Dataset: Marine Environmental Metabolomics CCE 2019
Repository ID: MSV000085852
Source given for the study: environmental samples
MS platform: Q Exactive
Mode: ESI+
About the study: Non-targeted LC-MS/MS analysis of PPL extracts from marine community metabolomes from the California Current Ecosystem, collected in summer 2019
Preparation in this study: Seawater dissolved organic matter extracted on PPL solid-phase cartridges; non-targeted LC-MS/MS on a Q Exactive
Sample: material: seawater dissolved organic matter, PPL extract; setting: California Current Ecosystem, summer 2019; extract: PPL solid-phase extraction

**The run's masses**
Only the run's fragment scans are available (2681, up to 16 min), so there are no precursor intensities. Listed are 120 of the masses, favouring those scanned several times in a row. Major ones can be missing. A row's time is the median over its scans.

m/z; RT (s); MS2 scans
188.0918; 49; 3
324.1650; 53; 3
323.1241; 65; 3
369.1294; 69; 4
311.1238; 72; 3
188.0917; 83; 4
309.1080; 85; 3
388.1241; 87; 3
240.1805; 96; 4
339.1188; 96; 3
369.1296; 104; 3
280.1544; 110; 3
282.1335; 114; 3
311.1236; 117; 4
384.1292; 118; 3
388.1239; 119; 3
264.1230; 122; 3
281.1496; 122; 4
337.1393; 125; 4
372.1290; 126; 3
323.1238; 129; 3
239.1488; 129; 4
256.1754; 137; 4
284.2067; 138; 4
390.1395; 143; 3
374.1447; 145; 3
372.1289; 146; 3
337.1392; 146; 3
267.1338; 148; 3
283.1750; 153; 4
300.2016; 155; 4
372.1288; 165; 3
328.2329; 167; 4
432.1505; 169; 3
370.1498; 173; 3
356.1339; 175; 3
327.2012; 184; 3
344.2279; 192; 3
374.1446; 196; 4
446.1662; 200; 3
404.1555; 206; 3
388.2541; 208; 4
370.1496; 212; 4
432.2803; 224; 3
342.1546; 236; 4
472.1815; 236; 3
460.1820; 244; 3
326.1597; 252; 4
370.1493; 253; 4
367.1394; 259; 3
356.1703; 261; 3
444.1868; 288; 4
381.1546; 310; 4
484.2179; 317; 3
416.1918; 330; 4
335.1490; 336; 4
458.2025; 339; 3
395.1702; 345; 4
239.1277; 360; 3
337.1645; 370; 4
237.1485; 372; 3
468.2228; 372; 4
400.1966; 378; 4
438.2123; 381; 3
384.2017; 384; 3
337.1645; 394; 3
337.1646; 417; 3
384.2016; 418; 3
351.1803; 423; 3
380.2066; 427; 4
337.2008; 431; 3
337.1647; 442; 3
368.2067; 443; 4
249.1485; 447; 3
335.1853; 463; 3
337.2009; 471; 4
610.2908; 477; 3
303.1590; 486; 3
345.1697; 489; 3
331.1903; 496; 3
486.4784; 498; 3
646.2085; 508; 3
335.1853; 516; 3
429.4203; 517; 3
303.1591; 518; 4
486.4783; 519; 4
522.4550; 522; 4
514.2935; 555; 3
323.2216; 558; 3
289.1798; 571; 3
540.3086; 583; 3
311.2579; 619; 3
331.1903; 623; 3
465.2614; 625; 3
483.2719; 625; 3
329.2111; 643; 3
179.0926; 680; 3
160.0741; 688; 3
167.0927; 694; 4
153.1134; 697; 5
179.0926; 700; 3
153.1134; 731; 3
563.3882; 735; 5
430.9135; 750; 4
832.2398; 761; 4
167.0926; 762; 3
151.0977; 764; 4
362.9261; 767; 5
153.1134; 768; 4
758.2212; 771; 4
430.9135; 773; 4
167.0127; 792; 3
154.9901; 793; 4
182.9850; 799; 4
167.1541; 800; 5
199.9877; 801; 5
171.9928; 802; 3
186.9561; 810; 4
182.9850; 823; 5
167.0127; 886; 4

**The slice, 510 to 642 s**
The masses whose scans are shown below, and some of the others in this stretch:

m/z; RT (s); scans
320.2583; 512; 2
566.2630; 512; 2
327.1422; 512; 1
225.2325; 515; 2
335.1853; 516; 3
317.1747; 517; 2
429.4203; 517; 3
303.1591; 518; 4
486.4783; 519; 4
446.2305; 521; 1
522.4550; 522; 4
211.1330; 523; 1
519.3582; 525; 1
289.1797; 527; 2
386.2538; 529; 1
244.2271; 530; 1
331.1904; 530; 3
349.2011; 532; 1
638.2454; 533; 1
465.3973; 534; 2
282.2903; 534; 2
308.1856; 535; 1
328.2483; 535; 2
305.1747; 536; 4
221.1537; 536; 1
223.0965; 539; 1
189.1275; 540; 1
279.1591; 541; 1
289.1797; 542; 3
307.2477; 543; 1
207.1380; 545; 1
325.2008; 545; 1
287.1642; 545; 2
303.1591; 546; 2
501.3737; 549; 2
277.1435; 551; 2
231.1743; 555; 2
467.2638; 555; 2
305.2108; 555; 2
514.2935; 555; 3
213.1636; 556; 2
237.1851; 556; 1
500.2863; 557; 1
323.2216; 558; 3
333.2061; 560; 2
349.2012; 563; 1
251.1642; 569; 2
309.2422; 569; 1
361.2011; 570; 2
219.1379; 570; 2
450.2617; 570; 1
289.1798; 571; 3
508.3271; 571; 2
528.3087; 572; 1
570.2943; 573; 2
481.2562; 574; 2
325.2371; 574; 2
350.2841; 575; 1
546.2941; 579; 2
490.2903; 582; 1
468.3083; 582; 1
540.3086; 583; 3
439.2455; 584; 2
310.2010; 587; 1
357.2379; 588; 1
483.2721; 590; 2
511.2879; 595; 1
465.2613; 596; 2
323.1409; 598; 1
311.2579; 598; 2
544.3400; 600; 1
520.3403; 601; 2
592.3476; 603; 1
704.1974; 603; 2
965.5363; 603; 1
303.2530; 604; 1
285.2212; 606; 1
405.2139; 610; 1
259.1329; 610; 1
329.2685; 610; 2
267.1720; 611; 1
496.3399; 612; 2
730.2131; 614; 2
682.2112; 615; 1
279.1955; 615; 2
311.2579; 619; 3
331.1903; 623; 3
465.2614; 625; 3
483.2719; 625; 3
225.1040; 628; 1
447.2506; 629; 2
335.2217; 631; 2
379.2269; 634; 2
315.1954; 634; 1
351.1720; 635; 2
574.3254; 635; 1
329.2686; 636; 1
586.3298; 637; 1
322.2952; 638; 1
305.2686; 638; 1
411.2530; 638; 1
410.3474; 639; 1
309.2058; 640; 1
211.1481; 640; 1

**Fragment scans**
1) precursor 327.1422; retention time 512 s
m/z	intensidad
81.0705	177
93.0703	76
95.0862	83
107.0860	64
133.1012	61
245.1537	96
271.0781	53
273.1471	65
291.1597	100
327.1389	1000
Low-mass fragments fit 107.0860 C8H11+, 95.0862 C7H11+, 93.0703 C7H9+, 81.0705 C6H9+. No formula scored well. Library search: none.

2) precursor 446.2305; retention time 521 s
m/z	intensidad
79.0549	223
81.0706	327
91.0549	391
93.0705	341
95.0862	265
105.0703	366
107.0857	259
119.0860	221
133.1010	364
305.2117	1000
LPE 16:4, C21H36NO7P, [M+H]+; lysophosphatidylethanolamine by its class-specific fragments.
Peaks:
m/z 79.0549 C6H7+
m/z 81.0706 C6H9+
m/z 91.0549 C7H7+
m/z 93.0705 C7H9+
m/z 95.0862 C7H11+
m/z 105.0703 C8H9+
m/z 107.0857 C8H11+
m/z 119.0860 C9H11+
m/z 305.2117 C19H29O3+

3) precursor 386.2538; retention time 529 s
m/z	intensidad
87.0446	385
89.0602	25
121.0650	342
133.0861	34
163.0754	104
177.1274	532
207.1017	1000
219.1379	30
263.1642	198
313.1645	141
Ion formula C20H36NO6+; adduct and structure open. Confidence 1.00. Likely class: Benzene and substituted derivatives.
Peaks:
m/z 87.0446 C4H7O2+
m/z 121.0650 C8H9O+
m/z 163.0754 C10H11O2+
m/z 177.1274 C12H17O+
m/z 207.1017 C12H15O3+
m/z 313.1645 C16H25O6+ (C4H11N lost)

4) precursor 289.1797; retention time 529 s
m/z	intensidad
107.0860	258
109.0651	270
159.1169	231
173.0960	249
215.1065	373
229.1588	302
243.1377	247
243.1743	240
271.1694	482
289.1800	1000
Ion formula C18H25O3+; adduct and structure open. Confidence 0.99.
Peaks:
m/z 107.0860 C8H11+
m/z 109.0651 C7H9O+
m/z 159.1169 C12H15+
m/z 173.0960 C12H13O+
m/z 215.1065 C14H15O2+ (C4H10O lost)
m/z 229.1588 C16H21O+ (C2H4O2 lost)
m/z 243.1377 C16H19O2+ (C2H6O lost)
m/z 243.1743 C17H23O+ (CH2O2 lost)
m/z 271.1694 C18H23O2+ (H2O lost)
m/z 289.1800 C18H25O3+ precursor

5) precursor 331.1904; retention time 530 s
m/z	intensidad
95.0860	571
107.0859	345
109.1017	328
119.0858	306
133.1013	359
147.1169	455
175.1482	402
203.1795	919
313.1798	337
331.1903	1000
Ion formula C20H27O4+; adduct and structure open. Confidence 0.99.
Peaks:
m/z 95.0860 C7H11+
m/z 107.0859 C8H11+
m/z 109.1017 C8H13+
m/z 119.0858 C9H11+
m/z 147.1169 C11H15+
m/z 175.1482 C13H19+
m/z 203.1795 C15H23+
m/z 313.1798 C20H25O3+ (H2O lost)
m/z 331.1903 C20H27O4+ precursor

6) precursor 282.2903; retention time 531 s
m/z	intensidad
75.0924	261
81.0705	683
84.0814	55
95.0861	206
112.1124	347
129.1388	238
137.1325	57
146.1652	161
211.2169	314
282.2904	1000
Ion C17H36N3+, likely [M+H]+ of C17H35N3; structure open. Confidence 0.99.
Peaks:
m/z 75.0924 C3H11N2+
m/z 81.0705 C6H9+
m/z 84.0814 C5H10N+
m/z 95.0861 C7H11+
m/z 112.1124 C7H14N+
m/z 129.1388 C7H17N2+
m/z 137.1325 C10H17+
m/z 146.1652 C7H20N3+
m/z 211.2169 C13H27N2+ (C4H9N lost)
m/z 282.2904 C17H36N3+ precursor
Ranked candidates for C17H35N3 [M+H]+:
CC(C)=CCCC(C)=CCNCCCNCCCCN (in silico): 8%
CC(C)=CCCC(C)=CCNCCCCNCCCN (in silico): 6%
other: 86%

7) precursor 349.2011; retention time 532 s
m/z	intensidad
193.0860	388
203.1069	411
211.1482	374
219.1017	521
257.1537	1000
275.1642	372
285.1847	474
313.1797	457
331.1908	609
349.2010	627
Ion formula C20H29O5+; adduct and structure open. Confidence 1.00.
Peaks:
m/z 193.0860 C11H13O3+
m/z 203.1069 C13H15O2+
m/z 211.1482 C16H19+
m/z 219.1017 C13H15O3+
m/z 257.1537 C17H21O2+ (C3H8O3 lost)
m/z 275.1642 C17H23O3+ (C3H6O2 lost)
m/z 285.1847 C19H25O2+ (CH2O2 + H2O lost)
m/z 313.1797 C20H25O3+ (2 H2O lost)
m/z 331.1908 C20H27O4+ (H2O lost)
m/z 349.2010 C20H29O5+ precursor

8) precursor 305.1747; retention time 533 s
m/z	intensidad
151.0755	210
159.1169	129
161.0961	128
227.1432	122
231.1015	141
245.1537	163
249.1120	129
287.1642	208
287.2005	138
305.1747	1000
Ion formula C18H25O4+; adduct and structure open. Confidence 1.00.
Peaks:
m/z 151.0755 C9H11O2+
m/z 159.1169 C12H15+
m/z 161.0961 C11H13O+
m/z 227.1432 C16H19O+ (C2H6O3 lost)
m/z 231.1015 C14H15O3+ (C4H10O lost)
m/z 245.1537 C16H21O2+ (C2H4O2 lost)
m/z 249.1120 C14H17O4+ (C4H8 lost)
m/z 287.1642 C18H23O3+ (H2O lost)
m/z 305.1747 C18H25O4+ precursor

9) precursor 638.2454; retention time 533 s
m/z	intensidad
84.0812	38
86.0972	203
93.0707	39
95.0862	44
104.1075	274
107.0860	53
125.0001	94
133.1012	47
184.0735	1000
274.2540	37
Low-mass fragments fit 107.0860 C8H11+, 104.1075 C5H14NO+, 86.0972 C5H12N+. Commonly read as 104.1075 (choline), though other structures fit. Candidate ion formulas, none certain: C34H37N3NaO8+, score 0.17. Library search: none.

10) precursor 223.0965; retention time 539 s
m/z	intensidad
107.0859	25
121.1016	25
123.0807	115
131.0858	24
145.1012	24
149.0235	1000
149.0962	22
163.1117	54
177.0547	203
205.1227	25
Tentatively Diethyl phthalate, CCOC(=O)c1ccccc1C(=O)OCC or a related isomer (C12H14O4, [M+H]+). Confidence 0.60.
Peaks:
m/z 123.0807 C8H11O+
m/z 149.0235 C8H5O3+ (C4H10O lost)
m/z 177.0547 C10H9O3+ (C2H6O lost)
Ranked candidates for C12H14O4 [M+H]+:
Diethyl phthalate, CCOC(=O)c1ccccc1C(=O)OCC: 46%
other: 54%

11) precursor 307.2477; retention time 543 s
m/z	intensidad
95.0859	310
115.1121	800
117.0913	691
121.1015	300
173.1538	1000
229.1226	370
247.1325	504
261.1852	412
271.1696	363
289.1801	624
Ion C16H35O5+, likely [M+H]+ of C16H34O5; structure open. Confidence 0.96. Likely class: Organooxygen compounds.
Peaks:
m/z 95.0859 C7H11+
m/z 115.1121 C7H15O+
m/z 117.0913 C6H13O2+
m/z 121.1015 C9H13+
m/z 173.1538 C10H21O2+
Ranked candidates for C16H34O5 [M+H]+:
CCCCOCC(C)OCC(C)OCC(C)OCC(C)O: 9%
2-[2-[2-(2-butoxypropoxy)propoxy]propoxy]propan-1-ol, CCCCOC(C)COC(C)COC(C)COC(C)CO: 3%
other: 88%

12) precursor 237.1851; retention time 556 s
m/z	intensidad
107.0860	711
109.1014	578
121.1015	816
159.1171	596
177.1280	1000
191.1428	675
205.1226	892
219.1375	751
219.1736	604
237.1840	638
Ion formula C15H25O2+; adduct and structure open. Confidence 1.00.
Peaks:
m/z 107.0860 C8H11+
m/z 109.1014 C8H13+
m/z 121.1015 C9H13+
m/z 159.1171 C12H15+
m/z 177.1280 C12H17O+ (C3H8O lost)
m/z 191.1428 C13H19O+ (C2H6O lost)
m/z 237.1840 C15H25O2+ precursor

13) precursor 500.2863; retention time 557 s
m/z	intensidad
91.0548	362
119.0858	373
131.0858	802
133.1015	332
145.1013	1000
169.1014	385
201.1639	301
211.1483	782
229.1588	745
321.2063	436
Ion formula C25H42NO9+; adduct and structure open. Confidence 0.99.
Peaks:
m/z 91.0548 C7H7+
m/z 119.0858 C9H11+
m/z 131.0858 C10H11+
m/z 169.1014 C13H13+
m/z 201.1639 C15H21+
m/z 211.1483 C16H19+
m/z 229.1588 C16H21O+
m/z 321.2063 C19H29O4+

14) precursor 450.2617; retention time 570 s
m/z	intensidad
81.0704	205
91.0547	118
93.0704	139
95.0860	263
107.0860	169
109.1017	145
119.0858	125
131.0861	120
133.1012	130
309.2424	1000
[M+H]+ of LPE 16:2, C21H40NO7P (rule-based lipid annotation).
Peaks:
m/z 81.0704 C6H9+
m/z 91.0547 C7H7+
m/z 93.0704 C7H9+
m/z 95.0860 C7H11+
m/z 107.0860 C8H11+
m/z 109.1017 C8H13+
m/z 119.0858 C9H11+
m/z 131.0861 C10H11+
m/z 309.2424 C19H33O3+

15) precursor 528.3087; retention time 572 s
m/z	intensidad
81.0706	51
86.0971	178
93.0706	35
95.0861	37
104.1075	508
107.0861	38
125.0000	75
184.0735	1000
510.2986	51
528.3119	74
Level 3: LPC 19:5 | C27H46NO7P | [M+H]+.
Peaks:
m/z 81.0706 C6H9+
m/z 86.0971 C5H12N+
m/z 104.1075 C5H14NO+
m/z 125.0000 C2H6O4P+
m/z 184.0735 C5H15NO4P+
m/z 510.2986 C27H45NO6P+ (H2O lost)
m/z 528.3119 C27H47NO7P+ precursor

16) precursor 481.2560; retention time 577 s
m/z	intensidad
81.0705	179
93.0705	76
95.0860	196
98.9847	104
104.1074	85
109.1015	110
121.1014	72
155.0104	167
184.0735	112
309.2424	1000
Lipid LPG 16:2 (C22H41O9P, [M+H]+); chains and positions are not fixed. Confidence 0.91.
Peaks:
m/z 81.0705 C6H9+
m/z 93.0705 C7H9+
m/z 95.0860 C7H11+
m/z 98.9847 H4O4P+
m/z 109.1015 C8H13+
m/z 121.1014 C9H13+
m/z 155.0104 C3H8O5P+
m/z 309.2424 C19H33O3+

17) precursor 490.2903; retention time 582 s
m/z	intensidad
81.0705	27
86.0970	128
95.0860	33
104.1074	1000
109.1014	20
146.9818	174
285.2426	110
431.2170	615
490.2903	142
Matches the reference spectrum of LPC 14:0: C22H46NO7P, ion [M+Na]+. Class: lysophosphatidylcholine.
Peaks:
m/z 86.0970 C5H12N+
m/z 104.1074 C5H14NO+
m/z 146.9818 C2H5NaO4P+
m/z 285.2426 C17H33O3+
m/z 431.2170 C19H37NaO7P+ (C3H9N lost)
m/z 490.2903 C22H46NNaO7P+ precursor

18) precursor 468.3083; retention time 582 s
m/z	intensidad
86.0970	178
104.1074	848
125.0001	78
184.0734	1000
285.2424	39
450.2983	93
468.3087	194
Appears at about the same time as scan 17, and the two masses fit one molecule, C22H46NO7P, as [M+Na]+ there and [M+H]+ here. lysophosphatidylcholine; LPC 14:0; C22H46NO7P; [M+H]+.
Peaks:
m/z 86.0970 C5H12N+
m/z 104.1074 C5H14NO+
m/z 125.0001 C2H6O4P+
m/z 184.0734 C5H15NO4P+
m/z 450.2983 C22H45NO6P+ (H2O lost)
m/z 468.3087 C22H47NO7P+ precursor

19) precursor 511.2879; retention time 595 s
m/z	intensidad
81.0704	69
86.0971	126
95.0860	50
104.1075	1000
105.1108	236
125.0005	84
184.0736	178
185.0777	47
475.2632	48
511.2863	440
Low-mass fragments fit 104.1075 C5H14NO+, 86.0971 C5H12N+, 81.0704 C6H9+. Commonly read as 104.1075 (choline), though other structures fit. No formula scored well. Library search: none.

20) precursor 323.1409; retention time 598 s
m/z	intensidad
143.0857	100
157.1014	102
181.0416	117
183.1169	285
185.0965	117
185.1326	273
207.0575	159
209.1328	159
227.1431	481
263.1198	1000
Ion C18H24ClO3+, likely [M+H]+ of C18H23ClO3; structure open. Confidence 0.84.
Peaks:
m/z 143.0857 C11H11+
m/z 157.1014 C12H13+
m/z 181.0416 C10H10ClO+
m/z 183.1169 C14H15+
m/z 185.0965 C13H13O+
m/z 185.1326 C14H17+
m/z 207.0575 C12H12ClO+
m/z 209.1328 C16H17+
m/z 227.1431 C16H19O+ (C2H5ClO2 lost)
m/z 263.1198 C16H20ClO+ (C2H4O2 lost)

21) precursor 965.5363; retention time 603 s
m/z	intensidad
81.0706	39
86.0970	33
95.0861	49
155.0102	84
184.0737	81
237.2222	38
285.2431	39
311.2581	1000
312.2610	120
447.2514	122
Ion formula probably C44H87O18P2+. Confidence 0.69.
Peaks:
m/z 95.0861 C7H11+
m/z 155.0102 C3H8O5P+
m/z 311.2581 C19H35O3+
m/z 447.2514 C22H40O7P+

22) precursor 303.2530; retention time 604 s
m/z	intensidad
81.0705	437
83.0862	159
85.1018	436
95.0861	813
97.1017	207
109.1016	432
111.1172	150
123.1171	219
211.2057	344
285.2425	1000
[M+H]+ of C17H34O4. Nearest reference: MG 14:0; the fit is partial. Branching and the place of the chain on the backbone are not determined. Compound class: monoacylglycerol.
Peaks:
m/z 81.0705 C6H9+
m/z 83.0862 C6H11+
m/z 85.1018 C6H13+
m/z 95.0861 C7H11+
m/z 97.1017 C7H13+
m/z 109.1016 C8H13+
m/z 111.1172 C8H15+
m/z 123.1171 C9H15+
m/z 211.2057 C14H27O+ (C3H8O3 lost)
m/z 285.2425 C17H33O3+ (H2O lost)

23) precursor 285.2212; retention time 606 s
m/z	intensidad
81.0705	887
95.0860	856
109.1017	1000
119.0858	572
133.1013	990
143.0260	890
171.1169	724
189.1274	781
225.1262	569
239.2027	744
Ion formula C20H29O+; adduct and structure open. Confidence 1.00.
Peaks:
m/z 81.0705 C6H9+
m/z 95.0860 C7H11+
m/z 109.1017 C8H13+
m/z 119.0858 C9H11+
m/z 171.1169 C13H15+
m/z 189.1274 C13H17O+ (C7H12 lost)
Ranked candidates:
3,4-didehydro retinol, CC(C=CC1=C(C)C=CCC1(C)C)=CC=CC(C)=CCO as [M+H]+: 16%
C=CC1(C)CC=C2C(CCC3C(C)(C(=O)O)CCCC23C)C1 as [M+H-H2O]+: 4%
other: 80%

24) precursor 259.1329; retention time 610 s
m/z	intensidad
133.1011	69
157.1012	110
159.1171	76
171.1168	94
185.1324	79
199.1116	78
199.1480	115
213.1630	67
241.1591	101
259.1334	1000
Ion formula C16H19O3+; adduct and structure open. Confidence 0.99.
Peaks:
m/z 157.1012 C12H13+
m/z 159.1171 C12H15+
m/z 171.1168 C13H15+ (C3H4O3 lost)
m/z 185.1324 C14H17+ (C2H2O3 lost)
m/z 199.1116 C14H15O+ (C2H4O2 lost)
m/z 259.1334 C16H19O3+ precursor

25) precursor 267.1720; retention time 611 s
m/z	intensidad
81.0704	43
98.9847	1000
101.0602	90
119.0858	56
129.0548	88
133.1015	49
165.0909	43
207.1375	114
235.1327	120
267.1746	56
Ion C12H28O4P+, likely [M+H]+ of C12H27O4P; structure open. Confidence 0.97. Likely class: Organic phosphoric acids and derivatives.
Peaks:
m/z 81.0704 C6H9+
m/z 98.9847 H4O4P+
m/z 119.0858 C9H11+
m/z 267.1746 C12H28O4P+ precursor

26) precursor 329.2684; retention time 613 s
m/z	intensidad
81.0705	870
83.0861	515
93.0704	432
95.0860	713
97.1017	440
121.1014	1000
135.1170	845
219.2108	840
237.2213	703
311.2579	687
Ion formula C19H37O4+; adduct and structure open. Confidence 1.00. Likely class: Glycerolipids.
Peaks:
m/z 81.0705 C6H9+
m/z 83.0861 C6H11+
m/z 93.0704 C7H9+
m/z 95.0860 C7H11+
m/z 97.1017 C7H13+
m/z 121.1014 C9H13+
m/z 135.1170 C10H15+
m/z 219.2108 C16H27+
m/z 237.2213 C16H29O+ (C3H8O3 lost)
m/z 311.2579 C19H35O3+ (H2O lost)

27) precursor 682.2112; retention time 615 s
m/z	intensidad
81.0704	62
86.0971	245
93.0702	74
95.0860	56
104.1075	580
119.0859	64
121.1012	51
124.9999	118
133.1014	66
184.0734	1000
Low-mass fragments fit 121.1012 C9H13+, 119.0859 C9H11+, 104.1075 C5H14NO+, 95.0860 C7H11+, 93.0702 C7H9+, 86.0971 C5H12N+, 81.0704 C6H9+. Commonly read as 104.1075 (choline), though other structures fit. Candidate ion formulas, none certain: C28H41ClNO16+, score 0.12; C32H37NNaO14+, score 0.11. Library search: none.

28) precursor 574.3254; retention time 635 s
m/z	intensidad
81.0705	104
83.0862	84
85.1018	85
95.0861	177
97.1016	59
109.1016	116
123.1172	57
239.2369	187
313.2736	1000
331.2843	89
A weak lead: SQMG 16:0, C25H48O11S, [M+NH4]+. Confidence 0.59.
Peaks:
m/z 81.0705 C6H9+
m/z 83.0862 C6H11+
m/z 85.1018 C6H13+
m/z 95.0861 C7H11+
m/z 97.1016 C7H13+
m/z 109.1016 C8H13+
m/z 123.1172 C9H15+
m/z 239.2369 C16H31O+
m/z 313.2736 C19H37O3+
m/z 331.2843 C19H39O4+

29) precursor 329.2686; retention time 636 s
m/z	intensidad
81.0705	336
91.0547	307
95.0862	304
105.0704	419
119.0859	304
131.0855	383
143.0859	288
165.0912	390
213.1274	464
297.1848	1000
Ion formula C19H37O4+; adduct and structure open. Another ion of the same compound would help confirm this. Confidence 0.94.
Peaks:
m/z 81.0705 C6H9+
m/z 91.0547 C7H7+
m/z 95.0862 C7H11+
m/z 105.0704 C8H9+
m/z 119.0859 C9H11+
m/z 131.0855 C10H11+
m/z 143.0859 C11H11+
m/z 165.0912 C10H13O2+

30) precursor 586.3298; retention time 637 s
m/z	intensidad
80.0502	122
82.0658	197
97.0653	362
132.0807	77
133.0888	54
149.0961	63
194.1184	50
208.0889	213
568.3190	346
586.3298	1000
Candidate ion formulas, none certain: C33H49NO6P+, score 0.69. Under C33H49NO6P+: assigned product ions: 568.3190 C33H47NO5P+, 194.1184 C11H16NO2+, 149.0961 C10H13O+, 132.0807 C9H10N+, 97.0653 C6H9O+, 82.0658 C5H8N+, 80.0502 C5H6N+. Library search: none.

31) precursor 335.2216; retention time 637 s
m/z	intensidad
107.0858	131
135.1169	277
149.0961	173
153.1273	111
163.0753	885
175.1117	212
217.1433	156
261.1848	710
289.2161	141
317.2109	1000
Ion C20H31O4+, likely [M+H]+ of C20H30O4; structure open. Confidence 0.97.
Peaks:
m/z 107.0858 C8H11+
m/z 135.1169 C10H15+
m/z 149.0961 C10H13O+
m/z 153.1273 C10H17O+
m/z 163.0753 C10H11O2+
m/z 175.1117 C12H15O+
m/z 217.1433 C11H21O4+
m/z 261.1848 C17H25O2+ (C3H6O2 lost)
m/z 289.2161 C19H29O2+ (CH2O2 lost)

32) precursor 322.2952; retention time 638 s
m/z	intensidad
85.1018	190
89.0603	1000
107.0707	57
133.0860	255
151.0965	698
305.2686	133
Tentatively 2-[2-(2-undecoxyethoxy)ethoxy]ethanol, CCCCCCCCCCCOCCOCCOCCO or a related isomer (C17H36O4, [M+NH4]+). Confidence 0.69. Likely class: Organooxygen compounds.
Peaks:
m/z 85.1018 C6H13+
m/z 107.0707 C4H11O3+
m/z 151.0965 C6H15O4+
m/z 305.2686 C17H37O4+ (NH3 lost)

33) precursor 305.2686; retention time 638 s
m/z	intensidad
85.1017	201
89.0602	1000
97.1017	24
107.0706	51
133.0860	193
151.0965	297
Elutes with scan 32, and together they fit one molecule, C17H36O4, as [M+NH4]+ there and [M+H]+ here. [M+H]+ of C17H36O4; probably 2-[2-(2-undecoxyethoxy)ethoxy]ethanol, CCCCCCCCCCCOCCOCCOCCO or a near isomer. Confidence 0.71. Likely class: Organooxygen compounds.
Peaks:
m/z 85.1017 C6H13+
m/z 107.0706 C4H11O3+
m/z 151.0965 C6H15O4+

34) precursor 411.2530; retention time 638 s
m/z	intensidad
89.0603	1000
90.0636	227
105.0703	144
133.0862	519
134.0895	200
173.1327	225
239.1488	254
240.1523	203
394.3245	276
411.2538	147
Ion formula C26H35O4+; adduct and structure open. This scan alone may not settle the call. Confidence 0.92.
Peaks:
m/z 105.0703 C8H9+
m/z 173.1327 C13H17+
m/z 240.1523 C17H20O+•
m/z 411.2538 C26H35O4+ precursor

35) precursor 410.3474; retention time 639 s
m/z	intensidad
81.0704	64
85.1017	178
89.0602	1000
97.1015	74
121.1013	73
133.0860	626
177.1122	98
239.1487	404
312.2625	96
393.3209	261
Tentatively 2-[2-[2-[2-(2-undecoxyethoxy)ethoxy]ethoxy]ethoxy]ethanol, CCCCCCCCCCCOCCOCCOCCOCCOCCO or a related isomer (C21H44O6, [M+NH4]+). Confidence 0.63. Likely class: Organooxygen compounds.
Peaks:
m/z 81.0704 C6H9+
m/z 85.1017 C6H13+
m/z 97.1015 C7H13+
m/z 121.1013 C9H13+
m/z 239.1487 C10H23O6+
m/z 393.3209 C21H45O6+ (NH3 lost)

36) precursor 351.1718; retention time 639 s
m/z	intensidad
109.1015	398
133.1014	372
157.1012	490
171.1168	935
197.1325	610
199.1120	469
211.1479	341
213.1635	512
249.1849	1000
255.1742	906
Low-mass fragments fit 171.1168 C13H15+, 157.1012 C12H13+, 109.1015 C8H13+. No formula scored well. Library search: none.

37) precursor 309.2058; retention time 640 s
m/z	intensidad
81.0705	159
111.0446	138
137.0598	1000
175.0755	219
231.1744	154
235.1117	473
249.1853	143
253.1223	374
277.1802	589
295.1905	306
Ion C18H29O4+, likely [M+H]+ of C18H28O4; structure open. Confidence 0.77.
Peaks:
m/z 81.0705 C6H9+
m/z 111.0446 C6H7O2+
m/z 137.0598 C8H9O2+
m/z 231.1744 C16H23O+ (C2H6O3 lost)
m/z 249.1853 C16H25O2+ (C2H4O2 lost)
m/z 277.1802 C17H25O3+ (CH4O lost)
m/z 295.1905 C17H27O4+ (CH2 lost)

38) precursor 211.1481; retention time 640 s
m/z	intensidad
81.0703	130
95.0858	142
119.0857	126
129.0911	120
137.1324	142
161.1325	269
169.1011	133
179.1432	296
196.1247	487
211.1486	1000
Ion formula probably C16H19+. Confidence 0.65.
Peaks:
m/z 81.0703 C6H9+
m/z 95.0858 C7H11+
m/z 119.0857 C9H11+ (C7H8 lost)
m/z 161.1325 C12H17+ (C4H2 lost)
m/z 169.1011 C13H13+ (C3H6 lost)
m/z 196.1247 C15H16+•
m/z 211.1486 C16H19+ precursor

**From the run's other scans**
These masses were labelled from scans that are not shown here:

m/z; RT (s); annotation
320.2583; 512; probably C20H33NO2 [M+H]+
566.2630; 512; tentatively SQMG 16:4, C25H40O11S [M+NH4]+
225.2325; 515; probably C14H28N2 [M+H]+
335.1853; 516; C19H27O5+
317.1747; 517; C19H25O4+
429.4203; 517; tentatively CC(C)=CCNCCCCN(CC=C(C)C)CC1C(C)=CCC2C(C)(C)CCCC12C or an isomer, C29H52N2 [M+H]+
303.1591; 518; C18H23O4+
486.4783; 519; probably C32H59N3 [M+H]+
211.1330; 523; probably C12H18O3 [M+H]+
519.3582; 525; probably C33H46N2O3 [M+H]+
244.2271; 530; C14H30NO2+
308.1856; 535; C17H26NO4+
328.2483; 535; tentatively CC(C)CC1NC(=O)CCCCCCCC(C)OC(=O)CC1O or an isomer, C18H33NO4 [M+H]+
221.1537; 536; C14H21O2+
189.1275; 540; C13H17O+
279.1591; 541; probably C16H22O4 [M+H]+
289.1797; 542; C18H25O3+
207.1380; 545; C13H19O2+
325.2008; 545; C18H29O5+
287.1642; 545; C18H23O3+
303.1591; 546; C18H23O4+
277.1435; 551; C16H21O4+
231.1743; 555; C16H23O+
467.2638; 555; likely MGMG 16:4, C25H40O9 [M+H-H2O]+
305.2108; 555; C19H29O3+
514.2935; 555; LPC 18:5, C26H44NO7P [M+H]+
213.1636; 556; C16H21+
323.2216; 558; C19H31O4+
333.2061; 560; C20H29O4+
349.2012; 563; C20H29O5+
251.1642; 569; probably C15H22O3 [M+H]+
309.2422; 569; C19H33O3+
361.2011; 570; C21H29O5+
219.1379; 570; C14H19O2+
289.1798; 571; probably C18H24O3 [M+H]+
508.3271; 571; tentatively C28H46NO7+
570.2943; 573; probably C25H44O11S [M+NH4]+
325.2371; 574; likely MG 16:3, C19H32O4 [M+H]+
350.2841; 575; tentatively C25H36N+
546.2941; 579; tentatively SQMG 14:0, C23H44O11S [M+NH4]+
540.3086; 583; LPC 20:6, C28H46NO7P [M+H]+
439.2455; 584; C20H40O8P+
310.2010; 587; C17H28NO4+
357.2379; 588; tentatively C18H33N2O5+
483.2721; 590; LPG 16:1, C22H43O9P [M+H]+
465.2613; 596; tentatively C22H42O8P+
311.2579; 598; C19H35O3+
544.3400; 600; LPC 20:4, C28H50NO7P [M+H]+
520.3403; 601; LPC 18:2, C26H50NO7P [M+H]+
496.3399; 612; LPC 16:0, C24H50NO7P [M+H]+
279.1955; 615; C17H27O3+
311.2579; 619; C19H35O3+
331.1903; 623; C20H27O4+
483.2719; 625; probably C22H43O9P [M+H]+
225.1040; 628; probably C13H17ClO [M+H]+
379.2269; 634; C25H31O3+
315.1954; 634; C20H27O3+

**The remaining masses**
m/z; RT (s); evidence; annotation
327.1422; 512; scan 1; unknown
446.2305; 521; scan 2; LPE 16:4, C21H36NO7P [M+H]+
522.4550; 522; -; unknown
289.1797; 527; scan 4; C18H25O3+
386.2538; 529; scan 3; C20H36NO6+
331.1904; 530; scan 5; C20H27O4+
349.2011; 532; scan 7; C20H29O5+
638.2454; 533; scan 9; unknown
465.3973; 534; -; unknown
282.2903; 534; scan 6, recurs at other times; probably C17H35N3 [M+H]+ (perhaps background, or a peak's tail)
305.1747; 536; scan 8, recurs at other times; C18H25O4+ (perhaps background, or a peak's tail)
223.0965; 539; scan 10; tentatively Diethyl phthalate or an isomer, C12H14O4 [M+H]+, usually a lab contaminant
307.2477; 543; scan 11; probably C16H34O5 [M+H]+
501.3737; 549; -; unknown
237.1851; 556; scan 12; C15H25O2+
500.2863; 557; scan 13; C25H42NO9+
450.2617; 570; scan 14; LPE 16:2, C21H40NO7P [M+H]+
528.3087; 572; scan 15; LPC 19:5, C27H46NO7P [M+H]+
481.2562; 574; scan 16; LPG 16:2, C22H41O9P [M+H]+
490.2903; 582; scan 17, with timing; probably [M+Na]+ of the molecule that gives 468.3083 (LPC 14:0)
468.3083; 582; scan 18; LPC 14:0, C22H46NO7P [M+H]+
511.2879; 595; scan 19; unknown
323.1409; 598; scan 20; probably C18H23ClO3 [M+H]+
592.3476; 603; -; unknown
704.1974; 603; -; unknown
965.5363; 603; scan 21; tentatively C44H87O18P2+
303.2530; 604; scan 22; tentatively MG 14:0 or an isomer, C17H34O4 [M+H]+
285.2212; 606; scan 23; C20H29O+
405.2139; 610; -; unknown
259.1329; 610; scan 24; C16H19O3+
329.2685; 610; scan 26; C19H37O4+
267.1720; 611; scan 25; probably C12H27O4P [M+H]+
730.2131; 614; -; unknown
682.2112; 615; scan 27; unknown
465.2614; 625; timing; probably [M+H-H2O]+ of the molecule that gives 483.2719 (C22H43O9P)
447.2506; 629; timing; probably [M+H-2H2O]+ of the molecule that gives 483.2719 (C22H43O9P)
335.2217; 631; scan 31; probably C20H30O4 [M+H]+
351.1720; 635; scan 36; unknown
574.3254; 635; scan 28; tentatively SQMG 16:0, C25H48O11S [M+NH4]+
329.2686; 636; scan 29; probably C19H37O4+
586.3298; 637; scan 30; unknown
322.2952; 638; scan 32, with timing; probably [M+NH4]+ of the molecule that gives 305.2686 (likely 2-[2-(2-undecoxyethoxy)ethoxy]ethanol or an isomer), usually a lab contaminant
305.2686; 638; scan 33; likely 2-[2-(2-undecoxyethoxy)ethoxy]ethanol or an isomer, C17H36O4 [M+H]+, usually a lab contaminant
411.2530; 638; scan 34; probably C26H35O4+
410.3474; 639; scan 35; tentatively 2-[2-[2-[2-(2-undecoxyethoxy)ethoxy]ethoxy]ethoxy]ethanol or an isomer, C21H44O6 [M+NH4]+, usually a lab contaminant
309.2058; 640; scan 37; probably C18H28O4 [M+H]+
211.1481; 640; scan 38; tentatively C16H19+

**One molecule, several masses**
- At 582 s, 2 masses probably come from one molecule, LPC 14:0 (C22H46NO7P): 468.3083 [M+H]+ and 490.2903 [M+Na]+.
- At 625 s, 3 masses probably come from one molecule, C22H43O9P: 483.2719 [M+H]+, 465.2614 [M+H-H2O]+ and 447.2506 [M+H-2H2O]+.
- At 638 s, 2 masses probably come from one molecule, likely 2-[2-(2-undecoxyethoxy)ethoxy]ethanol or an isomer (C17H36O4), usually a lab contaminant: 305.2686 [M+H]+ and 322.2952 [M+NH4]+.